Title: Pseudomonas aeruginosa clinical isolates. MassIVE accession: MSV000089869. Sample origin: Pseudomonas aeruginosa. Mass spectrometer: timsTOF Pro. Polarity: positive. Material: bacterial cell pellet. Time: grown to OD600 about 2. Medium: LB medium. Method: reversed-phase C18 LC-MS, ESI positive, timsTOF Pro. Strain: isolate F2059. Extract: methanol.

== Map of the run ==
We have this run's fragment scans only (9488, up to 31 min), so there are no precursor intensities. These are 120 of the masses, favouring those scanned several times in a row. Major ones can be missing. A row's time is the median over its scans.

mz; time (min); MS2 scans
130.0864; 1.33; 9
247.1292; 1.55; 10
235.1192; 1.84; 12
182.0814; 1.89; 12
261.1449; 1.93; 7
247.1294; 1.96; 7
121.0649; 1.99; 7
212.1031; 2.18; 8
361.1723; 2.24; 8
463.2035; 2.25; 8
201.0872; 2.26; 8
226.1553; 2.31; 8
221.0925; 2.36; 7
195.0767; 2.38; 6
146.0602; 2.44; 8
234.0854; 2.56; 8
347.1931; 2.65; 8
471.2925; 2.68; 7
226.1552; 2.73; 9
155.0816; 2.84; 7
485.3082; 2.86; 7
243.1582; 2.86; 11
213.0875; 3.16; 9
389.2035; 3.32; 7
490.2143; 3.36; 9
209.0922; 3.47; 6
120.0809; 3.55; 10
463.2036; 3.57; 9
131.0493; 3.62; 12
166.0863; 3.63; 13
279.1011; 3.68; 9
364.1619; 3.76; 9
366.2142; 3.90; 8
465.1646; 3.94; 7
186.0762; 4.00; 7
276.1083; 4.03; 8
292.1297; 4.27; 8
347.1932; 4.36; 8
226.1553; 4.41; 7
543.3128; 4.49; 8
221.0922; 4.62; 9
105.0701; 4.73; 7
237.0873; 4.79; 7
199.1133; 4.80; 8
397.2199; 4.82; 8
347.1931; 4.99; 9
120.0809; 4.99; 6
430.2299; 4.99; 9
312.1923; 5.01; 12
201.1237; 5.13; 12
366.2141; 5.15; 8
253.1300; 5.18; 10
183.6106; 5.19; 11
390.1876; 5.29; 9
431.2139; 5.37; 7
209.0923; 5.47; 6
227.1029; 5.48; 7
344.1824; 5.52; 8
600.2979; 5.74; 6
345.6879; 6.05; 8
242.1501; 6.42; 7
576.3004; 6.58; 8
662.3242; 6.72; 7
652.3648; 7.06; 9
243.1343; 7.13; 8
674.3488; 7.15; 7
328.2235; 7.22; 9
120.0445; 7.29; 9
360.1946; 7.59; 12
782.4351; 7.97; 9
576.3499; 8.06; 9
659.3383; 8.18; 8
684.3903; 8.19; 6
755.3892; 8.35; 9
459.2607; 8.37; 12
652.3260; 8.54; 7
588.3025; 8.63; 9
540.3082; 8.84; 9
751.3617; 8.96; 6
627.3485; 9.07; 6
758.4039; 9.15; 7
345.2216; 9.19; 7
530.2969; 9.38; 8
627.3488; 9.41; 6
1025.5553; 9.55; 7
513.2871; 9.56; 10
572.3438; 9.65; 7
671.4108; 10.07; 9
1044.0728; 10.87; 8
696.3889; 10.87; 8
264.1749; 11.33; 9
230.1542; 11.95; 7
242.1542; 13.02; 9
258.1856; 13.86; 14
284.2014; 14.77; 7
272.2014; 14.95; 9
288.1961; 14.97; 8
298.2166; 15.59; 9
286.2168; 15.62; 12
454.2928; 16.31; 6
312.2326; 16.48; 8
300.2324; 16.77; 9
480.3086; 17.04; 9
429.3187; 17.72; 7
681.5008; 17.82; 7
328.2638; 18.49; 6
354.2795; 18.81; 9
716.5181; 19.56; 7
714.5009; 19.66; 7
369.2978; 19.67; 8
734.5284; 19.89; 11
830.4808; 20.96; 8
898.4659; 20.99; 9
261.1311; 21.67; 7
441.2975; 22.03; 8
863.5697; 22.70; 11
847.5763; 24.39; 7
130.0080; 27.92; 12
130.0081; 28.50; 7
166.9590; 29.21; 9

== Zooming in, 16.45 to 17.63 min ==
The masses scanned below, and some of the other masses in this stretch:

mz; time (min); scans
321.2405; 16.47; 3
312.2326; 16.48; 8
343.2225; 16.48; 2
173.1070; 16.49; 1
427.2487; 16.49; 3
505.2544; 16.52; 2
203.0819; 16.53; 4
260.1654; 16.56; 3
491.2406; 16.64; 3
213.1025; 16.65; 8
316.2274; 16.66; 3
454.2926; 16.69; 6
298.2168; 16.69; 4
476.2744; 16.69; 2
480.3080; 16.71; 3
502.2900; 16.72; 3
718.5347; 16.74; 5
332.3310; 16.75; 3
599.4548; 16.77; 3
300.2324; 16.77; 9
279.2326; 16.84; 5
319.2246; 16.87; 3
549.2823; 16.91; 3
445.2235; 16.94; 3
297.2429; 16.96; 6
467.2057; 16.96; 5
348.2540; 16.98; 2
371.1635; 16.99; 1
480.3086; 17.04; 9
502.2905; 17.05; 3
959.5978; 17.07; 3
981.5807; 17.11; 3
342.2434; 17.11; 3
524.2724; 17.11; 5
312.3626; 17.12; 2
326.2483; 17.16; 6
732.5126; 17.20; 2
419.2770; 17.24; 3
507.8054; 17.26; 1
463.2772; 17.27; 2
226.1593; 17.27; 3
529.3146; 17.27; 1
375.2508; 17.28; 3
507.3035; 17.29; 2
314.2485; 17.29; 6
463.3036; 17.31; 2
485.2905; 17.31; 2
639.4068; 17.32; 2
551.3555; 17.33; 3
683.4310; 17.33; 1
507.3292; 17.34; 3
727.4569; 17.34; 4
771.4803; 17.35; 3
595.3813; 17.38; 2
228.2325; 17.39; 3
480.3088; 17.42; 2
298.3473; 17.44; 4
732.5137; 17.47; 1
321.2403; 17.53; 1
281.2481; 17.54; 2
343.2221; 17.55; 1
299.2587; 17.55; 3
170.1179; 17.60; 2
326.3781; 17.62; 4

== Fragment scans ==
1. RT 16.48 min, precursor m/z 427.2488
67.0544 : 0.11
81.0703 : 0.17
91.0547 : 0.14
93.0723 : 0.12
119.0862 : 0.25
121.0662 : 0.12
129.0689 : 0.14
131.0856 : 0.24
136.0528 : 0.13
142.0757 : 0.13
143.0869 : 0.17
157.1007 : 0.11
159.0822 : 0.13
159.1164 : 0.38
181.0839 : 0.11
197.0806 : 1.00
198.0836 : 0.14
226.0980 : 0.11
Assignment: Best ion formula, uncertain: C26H35O5+.
Fragment ions: 67.0544 C5H7+; 81.0703 C6H9+; 91.0547 C7H7+; 119.0862 C9H11+; 131.0856 C10H11+; 136.0528 C8H8O2+•; 157.1007 C12H13+; 159.1164 C12H15+; 197.0806 C10H13O4+

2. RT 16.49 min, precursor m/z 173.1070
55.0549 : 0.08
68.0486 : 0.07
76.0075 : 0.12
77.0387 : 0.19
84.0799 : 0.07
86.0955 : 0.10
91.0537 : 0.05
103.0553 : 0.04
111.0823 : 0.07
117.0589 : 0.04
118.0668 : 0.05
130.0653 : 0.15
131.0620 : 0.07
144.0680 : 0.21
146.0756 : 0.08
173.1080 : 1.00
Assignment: Composition C11H13N2+; not identified further.
Fragment ions: 55.0549 C4H7+; 68.0486 C4H6N+; 77.0387 C6H5+ (C5H8N2 lost); 84.0799 C5H10N+ (C6H3N lost); 91.0537 C7H7+ (C4H6N2 lost); 103.0553 C8H7+ (C3H6N2 lost); 130.0653 C9H8N+ (C2H5N lost); 144.0680 C9H8N2+•; 173.1080 C11H13N2+ precursor

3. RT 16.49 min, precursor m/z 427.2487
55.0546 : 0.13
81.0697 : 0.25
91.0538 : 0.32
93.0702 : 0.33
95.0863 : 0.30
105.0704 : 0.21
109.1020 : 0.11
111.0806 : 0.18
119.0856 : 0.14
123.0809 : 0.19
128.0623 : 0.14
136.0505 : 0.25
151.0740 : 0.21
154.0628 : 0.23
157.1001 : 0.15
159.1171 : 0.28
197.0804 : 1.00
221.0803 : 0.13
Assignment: Best ion formula, uncertain: C26H35O5+. A better scan would help confirm this.
Candidates, with the chance of each: CC(=O)OC1CCC2(C)C(CCC3C2CCC2(C)C(c4ccc(=O)oc4)CC4OC432)C1 as [M+H]+: 0.12; Bufotalin, CC(=O)OC1CC2(O)C3CCC4CC(O)CCC4(C)C3CCC2(C)C1c1ccc(=O)oc1 as [M+H-H2O]+: 0.06; CC(=O)C1C(c2ccc(=O)oc2)C2(C)CCC3C(CCC4CC(O)CCC43C)C23OC13 as [M+H]+: 0.03; something else: 0.79
Fragment ions: 55.0546 C4H7+; 81.0697 C6H9+; 91.0538 C7H7+; 93.0702 C7H9+; 95.0863 C7H11+; 105.0704 C8H9+; 109.1020 C8H13+; 111.0806 C7H11O+; 119.0856 C9H11+; 123.0809 C8H11O+; 128.0623 C10H8+•; 154.0628 C8H10O3+•; 159.1171 C12H15+; 197.0804 C10H13O4+; 221.0803 C12H13O4+

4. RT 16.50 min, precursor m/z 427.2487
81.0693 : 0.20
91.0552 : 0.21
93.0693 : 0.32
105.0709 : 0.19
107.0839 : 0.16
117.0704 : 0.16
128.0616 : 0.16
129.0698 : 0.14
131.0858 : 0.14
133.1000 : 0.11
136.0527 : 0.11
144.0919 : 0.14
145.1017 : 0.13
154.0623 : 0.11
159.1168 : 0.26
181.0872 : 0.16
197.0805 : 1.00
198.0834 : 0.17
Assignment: Best ion formula, uncertain: C26H35O5+.
Candidates, with the chance of each: CC(=O)OC1CCC2(C)C(CCC3C2CCC2(C)C(c4ccc(=O)oc4)CC4OC432)C1 as [M+H]+: 0.16; Bufotalin, CC(=O)OC1CC2(O)C3CCC4CC(O)CCC4(C)C3CCC2(C)C1c1ccc(=O)oc1 as [M+H-H2O]+: 0.09; CC(=O)C1C(c2ccc(=O)oc2)C2(C)CCC3C(CCC4CC(O)CCC43C)C23OC13 as [M+H]+: 0.04; something else: 0.71
Fragment ions: 81.0693 C6H9+; 91.0552 C7H7+; 93.0693 C7H9+; 105.0709 C8H9+; 117.0704 C9H9+; 128.0616 C10H8+•; 129.0698 C10H9+; 131.0858 C10H11+; 136.0527 C8H8O2+•; 145.1017 C11H13+; 154.0623 C8H10O3+•; 159.1168 C12H15+; 197.0805 C10H13O4+

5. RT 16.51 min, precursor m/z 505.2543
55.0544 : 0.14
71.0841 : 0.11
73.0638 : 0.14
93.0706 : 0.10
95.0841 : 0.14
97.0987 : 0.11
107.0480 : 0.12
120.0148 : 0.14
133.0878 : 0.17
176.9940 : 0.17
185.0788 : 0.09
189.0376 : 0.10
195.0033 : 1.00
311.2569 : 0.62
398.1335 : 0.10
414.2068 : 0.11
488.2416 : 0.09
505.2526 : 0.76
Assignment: Probably LPG 16:1, C22H43O9P, as [M+Na]+.
Fragment ions: 55.0544 C4H7+; 93.0706 C7H9+; 185.0788 C7H14NaO4+; 189.0376 C5H10NaO6+; 195.0033 C3H9NaO6P+; 311.2569 C17H36NaO3+; 505.2526 C22H43NaO9P+ precursor

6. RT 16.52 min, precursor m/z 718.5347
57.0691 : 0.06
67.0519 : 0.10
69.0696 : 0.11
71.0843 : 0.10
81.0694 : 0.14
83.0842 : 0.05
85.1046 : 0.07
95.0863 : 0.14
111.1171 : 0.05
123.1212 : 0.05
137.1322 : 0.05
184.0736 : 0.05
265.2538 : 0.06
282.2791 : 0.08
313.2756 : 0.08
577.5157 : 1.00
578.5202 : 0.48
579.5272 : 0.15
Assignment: Best ion formula, uncertain: C39H77NO8P+. A better scan would help confirm this.
Fragment ions: 57.0691 C4H9+; 69.0696 C5H9+; 81.0694 C6H9+; 95.0863 C7H11+; 111.1171 C8H15+; 137.1322 C10H17+; 184.0736 C5H15NO4P+; 265.2538 C18H33O+; 282.2791 C18H36NO+

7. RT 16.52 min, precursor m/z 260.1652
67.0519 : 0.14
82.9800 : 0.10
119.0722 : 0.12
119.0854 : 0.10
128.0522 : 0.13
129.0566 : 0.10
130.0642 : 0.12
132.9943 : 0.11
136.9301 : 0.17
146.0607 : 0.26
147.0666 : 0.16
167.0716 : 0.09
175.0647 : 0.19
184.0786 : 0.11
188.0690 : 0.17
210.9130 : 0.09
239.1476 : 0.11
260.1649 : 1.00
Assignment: Tentatively 2-heptyl-3-hydroxy-4(1H)-Quinolone, CCCCCCCc1nc2ccccc2c(O)c1O (C16H21NO2, [M+H]+).

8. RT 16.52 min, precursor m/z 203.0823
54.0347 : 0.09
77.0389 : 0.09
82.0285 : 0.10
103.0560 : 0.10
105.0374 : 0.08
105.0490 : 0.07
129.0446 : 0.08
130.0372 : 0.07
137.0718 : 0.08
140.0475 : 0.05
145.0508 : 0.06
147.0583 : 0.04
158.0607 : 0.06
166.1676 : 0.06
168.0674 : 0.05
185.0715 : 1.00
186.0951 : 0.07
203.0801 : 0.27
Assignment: Likely Vasicinone, O=c1c2ccccc2nc2n1CCC2O (C11H10N2O2, [M+H]+). A better scan would help confirm this.
Candidates for C11H10N2O2 [M+H]+, with the chance of each: Vasicinone, O=c1c2ccccc2nc2n1CCC2O: 0.82; something else: 0.18
Fragment ions: 54.0347 C3H4N+; 77.0389 C6H5+ phenyl; 82.0285 C4H4NO+; 129.0446 C8H5N2+ (C3H6O2 lost); 137.0718 C7H9N2O+ (C4H2O lost); 158.0607 C10H8NO+ (CH3NO lost); 185.0715 C11H9N2O+ (H2O lost); 203.0801 C11H11N2O2+ precursor

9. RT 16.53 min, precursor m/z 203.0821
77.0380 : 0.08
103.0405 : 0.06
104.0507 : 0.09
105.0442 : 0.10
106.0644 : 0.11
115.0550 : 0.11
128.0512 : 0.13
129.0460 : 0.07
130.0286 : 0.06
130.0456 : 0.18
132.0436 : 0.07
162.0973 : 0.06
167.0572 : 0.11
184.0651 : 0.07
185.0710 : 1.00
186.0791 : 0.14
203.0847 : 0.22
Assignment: Tentatively Vasicinone, O=c1c2ccccc2nc2n1CCC2O (C11H10N2O2, [M+H]+). A better scan would help confirm this.
Candidates for C11H10N2O2 [M+H]+, with the chance of each: Vasicinone, O=c1c2ccccc2nc2n1CCC2O: 0.54; something else: 0.46
Fragment ions: 77.0380 C6H5+; 105.0442 C6H5N2+ (C5H6O2 lost); 106.0644 C7H8N+ (C4H3NO2 lost); 115.0550 C9H7+ (C2H4N2O2 lost); 132.0436 C8H6NO+ (C3H5NO lost); 185.0710 C11H9N2O+ (H2O lost); 186.0791 C11H10N2O+•

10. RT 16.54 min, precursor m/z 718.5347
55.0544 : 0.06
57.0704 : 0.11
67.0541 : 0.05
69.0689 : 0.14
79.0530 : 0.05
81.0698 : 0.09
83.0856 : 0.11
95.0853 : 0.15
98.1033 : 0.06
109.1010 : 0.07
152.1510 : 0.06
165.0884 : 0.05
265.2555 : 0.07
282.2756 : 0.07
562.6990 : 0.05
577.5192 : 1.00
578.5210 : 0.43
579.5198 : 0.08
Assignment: [M+H]+ of PE 34:1, C39H76NO8P (rule-based lipid annotation).
Fragment ions: 55.0544 C4H7+; 57.0704 C4H9+; 67.0541 C5H7+; 81.0698 C6H9+; 83.0856 C6H11+; 95.0853 C7H11+; 109.1010 C8H13+; 577.5192 C37H69O4+

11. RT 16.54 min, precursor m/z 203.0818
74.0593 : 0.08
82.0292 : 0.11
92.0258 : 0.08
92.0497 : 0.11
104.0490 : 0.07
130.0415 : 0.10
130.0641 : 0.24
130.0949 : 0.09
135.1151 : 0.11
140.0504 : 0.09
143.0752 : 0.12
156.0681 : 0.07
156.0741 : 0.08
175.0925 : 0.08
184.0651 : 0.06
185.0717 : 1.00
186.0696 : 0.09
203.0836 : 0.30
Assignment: Likely Vasicinone, O=c1c2ccccc2nc2n1CCC2O (C11H10N2O2, [M+H]+).
Candidates for C11H10N2O2 [M+H]+, with the chance of each: Vasicinone, O=c1c2ccccc2nc2n1CCC2O: 0.71; 5-(2-aminophenyl)-1H-pyrrole-2-carboxylic acid, Nc1ccccc1-c1ccc(C(=O)O)[nH]1: 0.04; something else: 0.25
Fragment ions: 82.0292 C4H4NO+; 92.0497 C6H6N+; 104.0490 C7H6N+ (C4H5NO2 lost); 140.0504 C10H6N+ (CH5NO2 lost); 185.0717 C11H9N2O+ (H2O lost); 203.0836 C11H11N2O2+ precursor

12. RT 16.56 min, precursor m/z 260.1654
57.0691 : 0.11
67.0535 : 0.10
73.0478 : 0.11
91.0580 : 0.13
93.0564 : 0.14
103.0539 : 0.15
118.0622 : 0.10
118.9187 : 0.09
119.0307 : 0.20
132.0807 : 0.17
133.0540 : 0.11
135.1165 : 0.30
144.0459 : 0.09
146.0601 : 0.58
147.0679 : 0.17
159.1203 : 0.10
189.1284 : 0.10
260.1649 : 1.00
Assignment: Best ion formula, uncertain: C16H22NO2+.
Candidates for C16H21NO2 [M+H]+, with the chance of each: 2-heptyl-3-hydroxy-4(1H)-Quinolone, CCCCCCCc1nc2ccccc2c(O)c1O: 0.43; something else: 0.57
Fragment ions: 57.0691 C4H9+; 67.0535 C5H7+; 93.0564 C6H7N+•; 103.0539 C8H7+; 132.0807 C9H10N+; 135.1165 C10H15+; 146.0601 C9H8NO+; 147.0679 C9H9NO+•; 189.1284 C13H17O+ (C3H5NO lost); 260.1649 C16H22NO2+ precursor

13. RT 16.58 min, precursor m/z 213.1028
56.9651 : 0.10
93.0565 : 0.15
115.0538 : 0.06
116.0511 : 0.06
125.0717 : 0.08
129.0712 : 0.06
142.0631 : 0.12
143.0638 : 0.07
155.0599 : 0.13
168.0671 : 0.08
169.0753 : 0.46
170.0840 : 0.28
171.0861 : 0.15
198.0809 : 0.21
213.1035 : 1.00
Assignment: Ion C13H13N2O+, likely [M+H]+ of C13H12N2O; structure open. A better scan would help confirm this.
Candidates for C13H12N2O [M+H]+, with the chance of each: Harmine, COc1ccc2c(c1)[nH]c1c(C)nccc12: 0.31; 6-Methoxyharman, COc1ccc2[nH]c3c(C)nccc3c2c1: 0.12; 7-methoxy-1-methyl-2H-pyrido[3,4-b]indole, COc1ccc2c3cc[nH]c(C)c-3nc2c1: 0.04; something else: 0.53
Fragment ions: 93.0565 C6H7N+•; 115.0538 C9H7+ (C4H6N2O lost); 125.0717 C6H9N2O+ (C7H4 lost); 155.0599 C10H7N2+ (C3H6O lost); 169.0753 C11H9N2+ (C2H4O lost); 170.0840 C11H10N2+•; 213.1035 C13H13N2O+ precursor

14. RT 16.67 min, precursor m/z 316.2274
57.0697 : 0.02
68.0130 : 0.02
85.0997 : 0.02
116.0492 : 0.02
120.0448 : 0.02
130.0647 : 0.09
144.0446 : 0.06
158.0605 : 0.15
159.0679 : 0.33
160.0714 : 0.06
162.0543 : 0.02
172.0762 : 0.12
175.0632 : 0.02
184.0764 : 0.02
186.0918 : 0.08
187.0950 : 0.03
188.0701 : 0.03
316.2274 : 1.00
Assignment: Ion C20H30NO2+, likely [M+H]+ of C20H29NO2; structure open.
Candidates for C20H29NO2 [M+H]+, with the chance of each: 1-hydroxy-2-undecylquinolin-4-one, CCCCCCCCCCCc1cc(=O)c2ccccc2n1O: 0.46; something else: 0.54
Fragment ions: 57.0697 C4H9+; 68.0130 C3H2NO+; 116.0492 C8H6N+; 120.0448 C7H6NO+; 130.0647 C9H8N+; 144.0446 C9H6NO+; 158.0605 C10H8NO+; 159.0679 C10H9NO+•; 162.0543 C9H8NO2+; 172.0762 C11H10NO+; 186.0918 C12H12NO+; 188.0701 C11H10NO2+; 316.2274 C20H30NO2+ precursor

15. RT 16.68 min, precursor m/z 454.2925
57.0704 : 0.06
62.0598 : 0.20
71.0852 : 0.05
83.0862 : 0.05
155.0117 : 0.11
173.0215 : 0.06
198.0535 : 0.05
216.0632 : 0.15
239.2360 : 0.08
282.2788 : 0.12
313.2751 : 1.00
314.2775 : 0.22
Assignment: [M+H]+ of LPE 16:0, C21H44NO7P (rule-based lipid annotation).
Fragment ions: 57.0704 C4H9+; 62.0598 C2H8NO+; 71.0852 C5H11+; 83.0862 C6H11+; 173.0215 C3H10O6P+; 198.0535 C5H13NO5P+; 216.0632 C5H15NO6P+; 282.2788 C18H36NO+; 313.2751 C19H37O3+

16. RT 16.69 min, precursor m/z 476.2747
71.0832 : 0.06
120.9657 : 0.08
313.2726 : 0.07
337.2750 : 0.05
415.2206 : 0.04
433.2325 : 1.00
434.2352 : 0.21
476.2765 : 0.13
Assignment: Comes out with scan 15, and together they fit one molecule, C21H44NO7P, as [M+H]+ there and [M+Na]+ here. [M+Na]+ of C21H44NO7P. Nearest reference: LPE 16:0; the fit is partial.
Fragment ions: 415.2206 C19H37NaO6P+ (C2H7NO lost); 433.2325 C19H39NaO7P+ (C2H5N lost); 476.2765 C21H44NNaO7P+ precursor

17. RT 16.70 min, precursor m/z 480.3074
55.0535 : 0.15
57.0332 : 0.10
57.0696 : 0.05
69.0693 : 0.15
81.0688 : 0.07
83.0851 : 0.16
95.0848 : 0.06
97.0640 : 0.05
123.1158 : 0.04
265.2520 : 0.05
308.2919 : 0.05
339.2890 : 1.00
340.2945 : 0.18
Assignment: [M+H]+ of LPE 18:1, C23H46NO7P (rule-based lipid annotation).
Fragment ions: 55.0535 C4H7+; 57.0332 C3H5O+; 57.0696 C4H9+; 69.0693 C5H9+; 83.0851 C6H11+; 95.0848 C7H11+; 97.0640 C6H9O+; 265.2520 C18H33O+; 339.2890 C21H39O3+

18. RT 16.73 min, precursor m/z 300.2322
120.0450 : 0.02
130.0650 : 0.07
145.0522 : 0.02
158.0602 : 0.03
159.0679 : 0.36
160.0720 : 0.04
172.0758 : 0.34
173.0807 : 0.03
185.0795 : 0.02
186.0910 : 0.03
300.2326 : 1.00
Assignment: Composition C20H30NO+; not identified further. Likely class: Quinolines and derivatives.
Fragment ions: 120.0450 C7H6NO+; 130.0650 C9H8N+; 158.0602 C10H8NO+; 159.0679 C10H9NO+•; 172.0758 C11H10NO+; 186.0910 C12H12NO+; 300.2326 C20H30NO+ precursor

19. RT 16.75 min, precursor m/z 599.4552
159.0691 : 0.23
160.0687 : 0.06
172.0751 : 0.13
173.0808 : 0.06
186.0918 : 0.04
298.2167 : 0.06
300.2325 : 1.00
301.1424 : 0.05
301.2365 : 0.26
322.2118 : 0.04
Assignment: Composition C40H59N2O2+; not identified further.
Fragment ions: 172.0751 C11H10NO+; 186.0918 C12H12NO+; 298.2167 C20H28NO+; 300.2325 C20H30NO+

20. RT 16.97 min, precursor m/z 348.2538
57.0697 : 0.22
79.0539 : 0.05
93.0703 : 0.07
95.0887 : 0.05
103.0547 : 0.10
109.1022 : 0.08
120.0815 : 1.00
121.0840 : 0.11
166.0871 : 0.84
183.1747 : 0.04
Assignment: Level 3: C21H33NO3 | [M+H]+ | N-Dodecanoylphenylalanine or isomer | CCCCCCCCCCCC(=O)NC(Cc1ccccc1)C(=O)O The spectrum does not place double bonds or branches.
Fragment ions: 57.0697 C4H9+; 103.0547 C8H7+; 109.1022 C8H13+; 120.0815 C8H10N+; 166.0871 C9H12NO2+; 183.1747 C12H23O+

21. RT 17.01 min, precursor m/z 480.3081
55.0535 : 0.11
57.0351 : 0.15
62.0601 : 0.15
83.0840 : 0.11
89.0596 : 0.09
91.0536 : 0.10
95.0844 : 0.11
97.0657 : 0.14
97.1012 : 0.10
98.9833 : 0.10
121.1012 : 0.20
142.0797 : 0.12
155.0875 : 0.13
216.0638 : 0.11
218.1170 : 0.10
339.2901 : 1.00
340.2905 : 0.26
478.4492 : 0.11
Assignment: LPE 18:1, C23H46NO7P, [M+H]+; lysophosphatidylethanolamine by its class-specific fragments.
Fragment ions: 55.0535 C4H7+; 62.0601 C2H8NO+; 89.0596 C4H9O2+; 91.0536 C7H7+; 97.0657 C6H9O+; 97.1012 C7H13+; 121.1012 C9H13+; 216.0638 C5H15NO6P+; 218.1170 C13H16NO2+; 339.2901 C21H39O3+

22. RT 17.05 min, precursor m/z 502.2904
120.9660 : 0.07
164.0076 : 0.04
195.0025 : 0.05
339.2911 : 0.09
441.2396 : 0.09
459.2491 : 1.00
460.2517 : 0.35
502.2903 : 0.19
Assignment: Appears at about the same time as scan 21, and together they fit one molecule, C23H46NO7P, as [M+H]+ there and [M+Na]+ here. So this ion is probably C23H46NNaO7P+.
Fragment ions: 164.0076 C2H8NNaO4P+; 195.0025 C3H9NaO6P+; 339.2911 C21H39O3+; 441.2396 C21H39NaO6P+ (C2H7NO lost); 459.2491 C21H41NaO7P+ (C2H5N lost); 502.2903 C23H46NNaO7P+ precursor

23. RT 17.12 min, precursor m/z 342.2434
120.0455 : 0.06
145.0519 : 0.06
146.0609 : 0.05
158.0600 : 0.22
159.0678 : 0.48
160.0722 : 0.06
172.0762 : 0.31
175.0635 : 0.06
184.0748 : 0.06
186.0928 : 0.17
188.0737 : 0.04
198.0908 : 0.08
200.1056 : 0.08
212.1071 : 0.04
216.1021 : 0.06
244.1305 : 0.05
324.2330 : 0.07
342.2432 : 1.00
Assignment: Ion C22H32NO2+, likely [M+H]+ of C22H31NO2; structure open. Likely class: Quinolines and derivatives.
Fragment ions: 120.0455 C7H6NO+; 145.0519 C9H7NO+•; 146.0609 C9H8NO+; 158.0600 C10H8NO+; 159.0678 C10H9NO+•; 172.0762 C11H10NO+; 175.0635 C10H9NO2+•; 198.0908 C13H12NO+; 212.1071 C14H14NO+; 216.1021 C13H14NO2+; 324.2330 C22H30NO+ (H2O lost); 342.2432 C22H32NO2+ precursor

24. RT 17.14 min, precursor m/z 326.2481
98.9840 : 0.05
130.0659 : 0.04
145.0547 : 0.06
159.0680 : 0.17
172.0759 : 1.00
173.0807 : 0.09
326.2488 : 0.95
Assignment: Ion C22H32NO+, likely [M+H]+ of C22H31NO; structure open. Likely class: Quinolines and derivatives.
Fragment ions: 130.0659 C9H8N+; 159.0680 C10H9NO+•; 172.0759 C11H10NO+; 326.2488 C22H32NO+ precursor

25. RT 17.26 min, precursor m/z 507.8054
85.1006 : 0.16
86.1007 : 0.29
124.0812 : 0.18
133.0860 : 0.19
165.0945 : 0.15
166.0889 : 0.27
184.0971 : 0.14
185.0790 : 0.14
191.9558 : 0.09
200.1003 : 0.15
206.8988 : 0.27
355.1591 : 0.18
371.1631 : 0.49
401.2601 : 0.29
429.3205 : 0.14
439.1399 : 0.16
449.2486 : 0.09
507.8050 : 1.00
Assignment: Small ions: 133.0860 C6H13O3+, 85.1006 C6H13+. Often a marker: 133.0860 (polyethylene glycol unit); isomers are possible.

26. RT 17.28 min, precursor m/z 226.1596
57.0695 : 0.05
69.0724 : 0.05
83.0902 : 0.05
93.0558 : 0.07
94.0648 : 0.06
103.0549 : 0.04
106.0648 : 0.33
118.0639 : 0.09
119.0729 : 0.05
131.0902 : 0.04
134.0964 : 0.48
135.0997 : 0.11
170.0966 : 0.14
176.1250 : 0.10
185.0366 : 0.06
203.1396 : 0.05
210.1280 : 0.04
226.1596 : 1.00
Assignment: Composition C16H20N+; not identified further. Likely class: Benzene and substituted derivatives.
Fragment ions: 57.0695 C4H9+; 94.0648 C6H8N+; 103.0549 C8H7+; 106.0648 C7H8N+; 119.0729 C8H9N+•; 134.0964 C9H12N+ (C7H8 lost); 170.0966 C12H12N+ (C4H8 lost); 210.1280 C15H16N+ (CH4 lost); 226.1596 C16H20N+ precursor

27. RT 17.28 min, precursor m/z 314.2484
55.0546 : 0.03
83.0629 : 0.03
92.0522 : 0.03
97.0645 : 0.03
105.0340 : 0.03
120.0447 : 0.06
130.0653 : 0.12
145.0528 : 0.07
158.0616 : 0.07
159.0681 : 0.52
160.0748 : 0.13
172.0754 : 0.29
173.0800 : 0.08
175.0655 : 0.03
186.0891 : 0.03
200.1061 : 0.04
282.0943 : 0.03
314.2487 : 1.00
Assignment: Ion C21H32NO+, likely [M+H]+ of C21H31NO; structure open. Likely class: Quinolines and derivatives.
Fragment ions: 55.0546 C4H7+; 97.0645 C6H9O+; 105.0340 C7H5O+; 120.0447 C7H6NO+; 130.0653 C9H8N+; 145.0528 C9H7NO+•; 159.0681 C10H9NO+•; 172.0754 C11H10NO+; 314.2487 C21H32NO+ precursor

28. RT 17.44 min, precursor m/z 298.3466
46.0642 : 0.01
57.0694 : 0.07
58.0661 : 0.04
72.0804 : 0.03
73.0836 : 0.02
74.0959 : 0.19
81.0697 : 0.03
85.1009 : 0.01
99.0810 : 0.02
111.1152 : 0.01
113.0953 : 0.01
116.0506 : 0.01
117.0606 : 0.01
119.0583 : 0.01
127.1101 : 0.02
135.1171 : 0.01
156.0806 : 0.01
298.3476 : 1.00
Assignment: Composition C20H44N+; not identified further. Likely class: Organonitrogen compounds.
Fragment ions: 57.0694 C4H9+; 58.0661 C3H8N+; 72.0804 C4H10N+; 74.0959 C4H12N+; 85.1009 C6H13+; 298.3476 C20H44N+ precursor

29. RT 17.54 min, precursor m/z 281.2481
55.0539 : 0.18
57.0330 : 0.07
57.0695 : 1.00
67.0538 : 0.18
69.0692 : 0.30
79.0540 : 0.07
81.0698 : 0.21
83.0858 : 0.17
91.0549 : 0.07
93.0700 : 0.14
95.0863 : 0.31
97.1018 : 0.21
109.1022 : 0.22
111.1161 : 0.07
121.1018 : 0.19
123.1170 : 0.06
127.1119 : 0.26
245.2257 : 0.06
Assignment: Composition C18H33O2+; not identified further.
Fragment ions: 55.0539 C4H7+; 57.0330 C3H5O+; 57.0695 C4H9+; 67.0538 C5H7+; 69.0692 C5H9+; 79.0540 C6H7+; 81.0698 C6H9+; 83.0858 C6H11+; 91.0549 C7H7+; 93.0700 C7H9+; 95.0863 C7H11+; 97.1018 C7H13+; 109.1022 C8H13+; 111.1161 C8H15+; 121.1018 C9H13+; 123.1170 C9H15+; 127.1119 C8H15O+; 245.2257 C18H29+ (2 H2O lost)

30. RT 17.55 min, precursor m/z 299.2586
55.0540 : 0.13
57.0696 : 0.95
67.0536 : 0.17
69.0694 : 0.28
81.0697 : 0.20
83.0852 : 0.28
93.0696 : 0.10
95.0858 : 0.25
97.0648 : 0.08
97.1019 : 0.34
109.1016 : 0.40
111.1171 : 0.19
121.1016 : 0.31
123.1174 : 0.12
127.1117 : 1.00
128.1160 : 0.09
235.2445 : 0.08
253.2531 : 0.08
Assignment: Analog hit: FA 16:1 | [M+H]+ | delta +44.0262 | +C2H4O. Likely C18H34O3, observed as [M+H]+. Treat the relationship as a lead only.
Fragment ions: 55.0540 C4H7+; 57.0696 C4H9+; 67.0536 C5H7+; 69.0694 C5H9+; 81.0697 C6H9+; 83.0852 C6H11+; 93.0696 C7H9+; 95.0858 C7H11+; 97.0648 C6H9O+; 97.1019 C7H13+; 109.1016 C8H13+; 111.1171 C8H15+; 121.1016 C9H13+; 123.1174 C9H15+; 127.1117 C8H15O+

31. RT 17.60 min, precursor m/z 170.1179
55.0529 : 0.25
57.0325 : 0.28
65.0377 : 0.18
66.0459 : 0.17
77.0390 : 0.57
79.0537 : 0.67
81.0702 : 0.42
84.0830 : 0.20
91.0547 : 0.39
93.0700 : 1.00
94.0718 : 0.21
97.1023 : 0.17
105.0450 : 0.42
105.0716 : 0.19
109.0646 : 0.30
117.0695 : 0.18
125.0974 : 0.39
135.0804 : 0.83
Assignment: Composition C9H16NO2+; not identified further.
Fragment ions: 65.0377 C5H5+; 77.0390 C6H5+; 79.0537 C6H7+ (C3H9NO2 lost); 81.0702 C6H9+ (C3H7NO2 lost); 91.0547 C7H7+; 93.0700 C7H9+ (C2H7NO2 lost); 97.1023 C7H13+ (C2H3NO2 lost); 109.0646 C7H9O+ (C2H7NO lost); 117.0695 C9H9+ (2 H2O + NH3 lost); 135.0804 C9H11O+ (H2O + NH3 lost)

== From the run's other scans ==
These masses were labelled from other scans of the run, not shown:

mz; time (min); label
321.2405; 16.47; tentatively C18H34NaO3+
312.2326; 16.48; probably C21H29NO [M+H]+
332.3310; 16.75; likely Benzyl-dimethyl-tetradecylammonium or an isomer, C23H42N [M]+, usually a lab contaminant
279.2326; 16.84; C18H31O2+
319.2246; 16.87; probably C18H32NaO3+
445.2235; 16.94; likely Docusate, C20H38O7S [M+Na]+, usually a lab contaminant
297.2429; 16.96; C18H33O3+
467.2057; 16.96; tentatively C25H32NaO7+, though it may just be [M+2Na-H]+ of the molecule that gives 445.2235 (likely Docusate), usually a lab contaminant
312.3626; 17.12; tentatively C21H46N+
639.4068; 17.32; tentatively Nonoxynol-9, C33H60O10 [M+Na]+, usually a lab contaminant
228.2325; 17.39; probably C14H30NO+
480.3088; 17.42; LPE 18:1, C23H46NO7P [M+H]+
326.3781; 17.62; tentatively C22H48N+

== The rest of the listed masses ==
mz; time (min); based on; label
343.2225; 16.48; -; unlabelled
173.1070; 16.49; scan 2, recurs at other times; C11H13N2+ (perhaps background, or a peak's tail)
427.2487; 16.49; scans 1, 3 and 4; tentatively C26H35O5+
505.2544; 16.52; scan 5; likely LPG 16:1, C22H43O9P [M+Na]+
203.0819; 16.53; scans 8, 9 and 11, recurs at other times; likely Vasicinone, C11H10N2O2 [M+H]+ (perhaps background, or a peak's tail)
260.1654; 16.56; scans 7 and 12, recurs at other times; tentatively 2-heptyl-3-hydroxy-4(1H)-Quinolone, C16H21NO2 [M+H]+ (perhaps background, or a peak's tail)
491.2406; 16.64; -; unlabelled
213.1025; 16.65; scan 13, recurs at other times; probably C13H12N2O [M+H]+ (perhaps background, or a peak's tail)
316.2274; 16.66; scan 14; probably C20H29NO2 [M+H]+
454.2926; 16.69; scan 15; LPE 16:0, C21H44NO7P [M+H]+
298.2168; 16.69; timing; probably [M+H-H2O]+ of the molecule that gives 316.2274 (C20H29NO2)
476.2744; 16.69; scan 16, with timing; probably [M+Na]+ of the molecule that gives 454.2926 (LPE 16:0)
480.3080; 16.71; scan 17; LPE 18:1, C23H46NO7P [M+H]+
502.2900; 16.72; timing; probably [M+Na]+ of the molecule that gives 480.3080 (LPE 18:1)
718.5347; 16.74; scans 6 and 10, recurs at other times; PE 34:1, C39H76NO8P [M+H]+ (perhaps background, or a peak's tail)
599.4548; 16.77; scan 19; C40H59N2O2+
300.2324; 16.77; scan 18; C20H30NO+
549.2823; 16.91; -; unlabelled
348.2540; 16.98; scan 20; tentatively N-Dodecanoylphenylalanine or an isomer, C21H33NO3 [M+H]+
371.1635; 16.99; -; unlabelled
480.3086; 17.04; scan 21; LPE 18:1, C23H46NO7P [M+H]+
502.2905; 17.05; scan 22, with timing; probably [M+Na]+ of the molecule that gives 480.3086 (LPE 18:1)
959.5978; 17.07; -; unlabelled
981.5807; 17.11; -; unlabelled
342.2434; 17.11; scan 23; probably C22H31NO2 [M+H]+
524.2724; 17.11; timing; probably [M+2Na-H]+ of the molecule that gives 480.3086 (LPE 18:1)
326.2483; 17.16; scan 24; probably C22H31NO [M+H]+
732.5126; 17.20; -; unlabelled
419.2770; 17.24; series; likely a PEG-type polymer or detergent, in a series 44.026 Da apart in neutral mass
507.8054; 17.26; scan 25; unlabelled
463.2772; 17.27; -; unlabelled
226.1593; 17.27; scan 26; C16H20N+
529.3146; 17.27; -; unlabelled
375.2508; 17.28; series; likely a PEG-type polymer or detergent, in a series 44.026 Da apart in neutral mass
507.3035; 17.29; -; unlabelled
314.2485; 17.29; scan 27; probably C21H31NO [M+H]+
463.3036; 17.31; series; likely a PEG-type polymer or detergent, in a series 44.026 Da apart in neutral mass
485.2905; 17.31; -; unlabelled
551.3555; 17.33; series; likely a PEG-type polymer or detergent, in a series 44.026 Da apart in neutral mass
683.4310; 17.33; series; likely a PEG-type polymer or detergent, in a series 44.026 Da apart in neutral mass
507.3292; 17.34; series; likely a PEG-type polymer or detergent, in a series 44.026 Da apart in neutral mass
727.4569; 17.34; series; likely a PEG-type polymer or detergent, in a series 44.026 Da apart in neutral mass
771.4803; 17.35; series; likely a PEG-type polymer or detergent, in a series 44.026 Da apart in neutral mass
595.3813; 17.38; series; likely a PEG-type polymer or detergent, in a series 44.026 Da apart in neutral mass
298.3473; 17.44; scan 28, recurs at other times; C20H44N+ (perhaps background, or a peak's tail)
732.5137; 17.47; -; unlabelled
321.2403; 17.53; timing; probably [M+Na]+ of the molecule that gives 299.2587 (C18H34O3)
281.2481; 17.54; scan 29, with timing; probably [M+H-H2O]+ of the molecule that gives 299.2587 (C18H34O3)
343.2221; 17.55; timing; probably [M+2Na-H]+ of the molecule that gives 299.2587 (C18H34O3)
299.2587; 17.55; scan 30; probably C18H34O3 [M+H]+
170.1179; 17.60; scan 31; C9H16NO2+

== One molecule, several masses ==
- At 16.66 min, 2 masses probably come from one molecule, C20H29NO2: 316.2274 [M+H]+ and 298.2168 [M+H-H2O]+.
- At 16.69 min, 2 masses probably come from one molecule, LPE 16:0 (C21H44NO7P): 454.2926 [M+H]+ and 476.2744 [M+Na]+.
- At 16.71 min, 2 masses probably come from one molecule, LPE 18:1 (C23H46NO7P): 480.3080 [M+H]+ and 502.2900 [M+Na]+.
- At 17.04 min, 3 masses probably come from one molecule, LPE 18:1 (C23H46NO7P): 480.3086 [M+H]+, 502.2905 [M+Na]+ and 524.2724 [M+2Na-H]+.
- At 17.55 min, 4 masses probably come from one molecule, C18H34O3: 299.2587 [M+H]+, 321.2403 [M+Na]+, 281.2481 [M+H-H2O]+ and 343.2221 [M+2Na-H]+.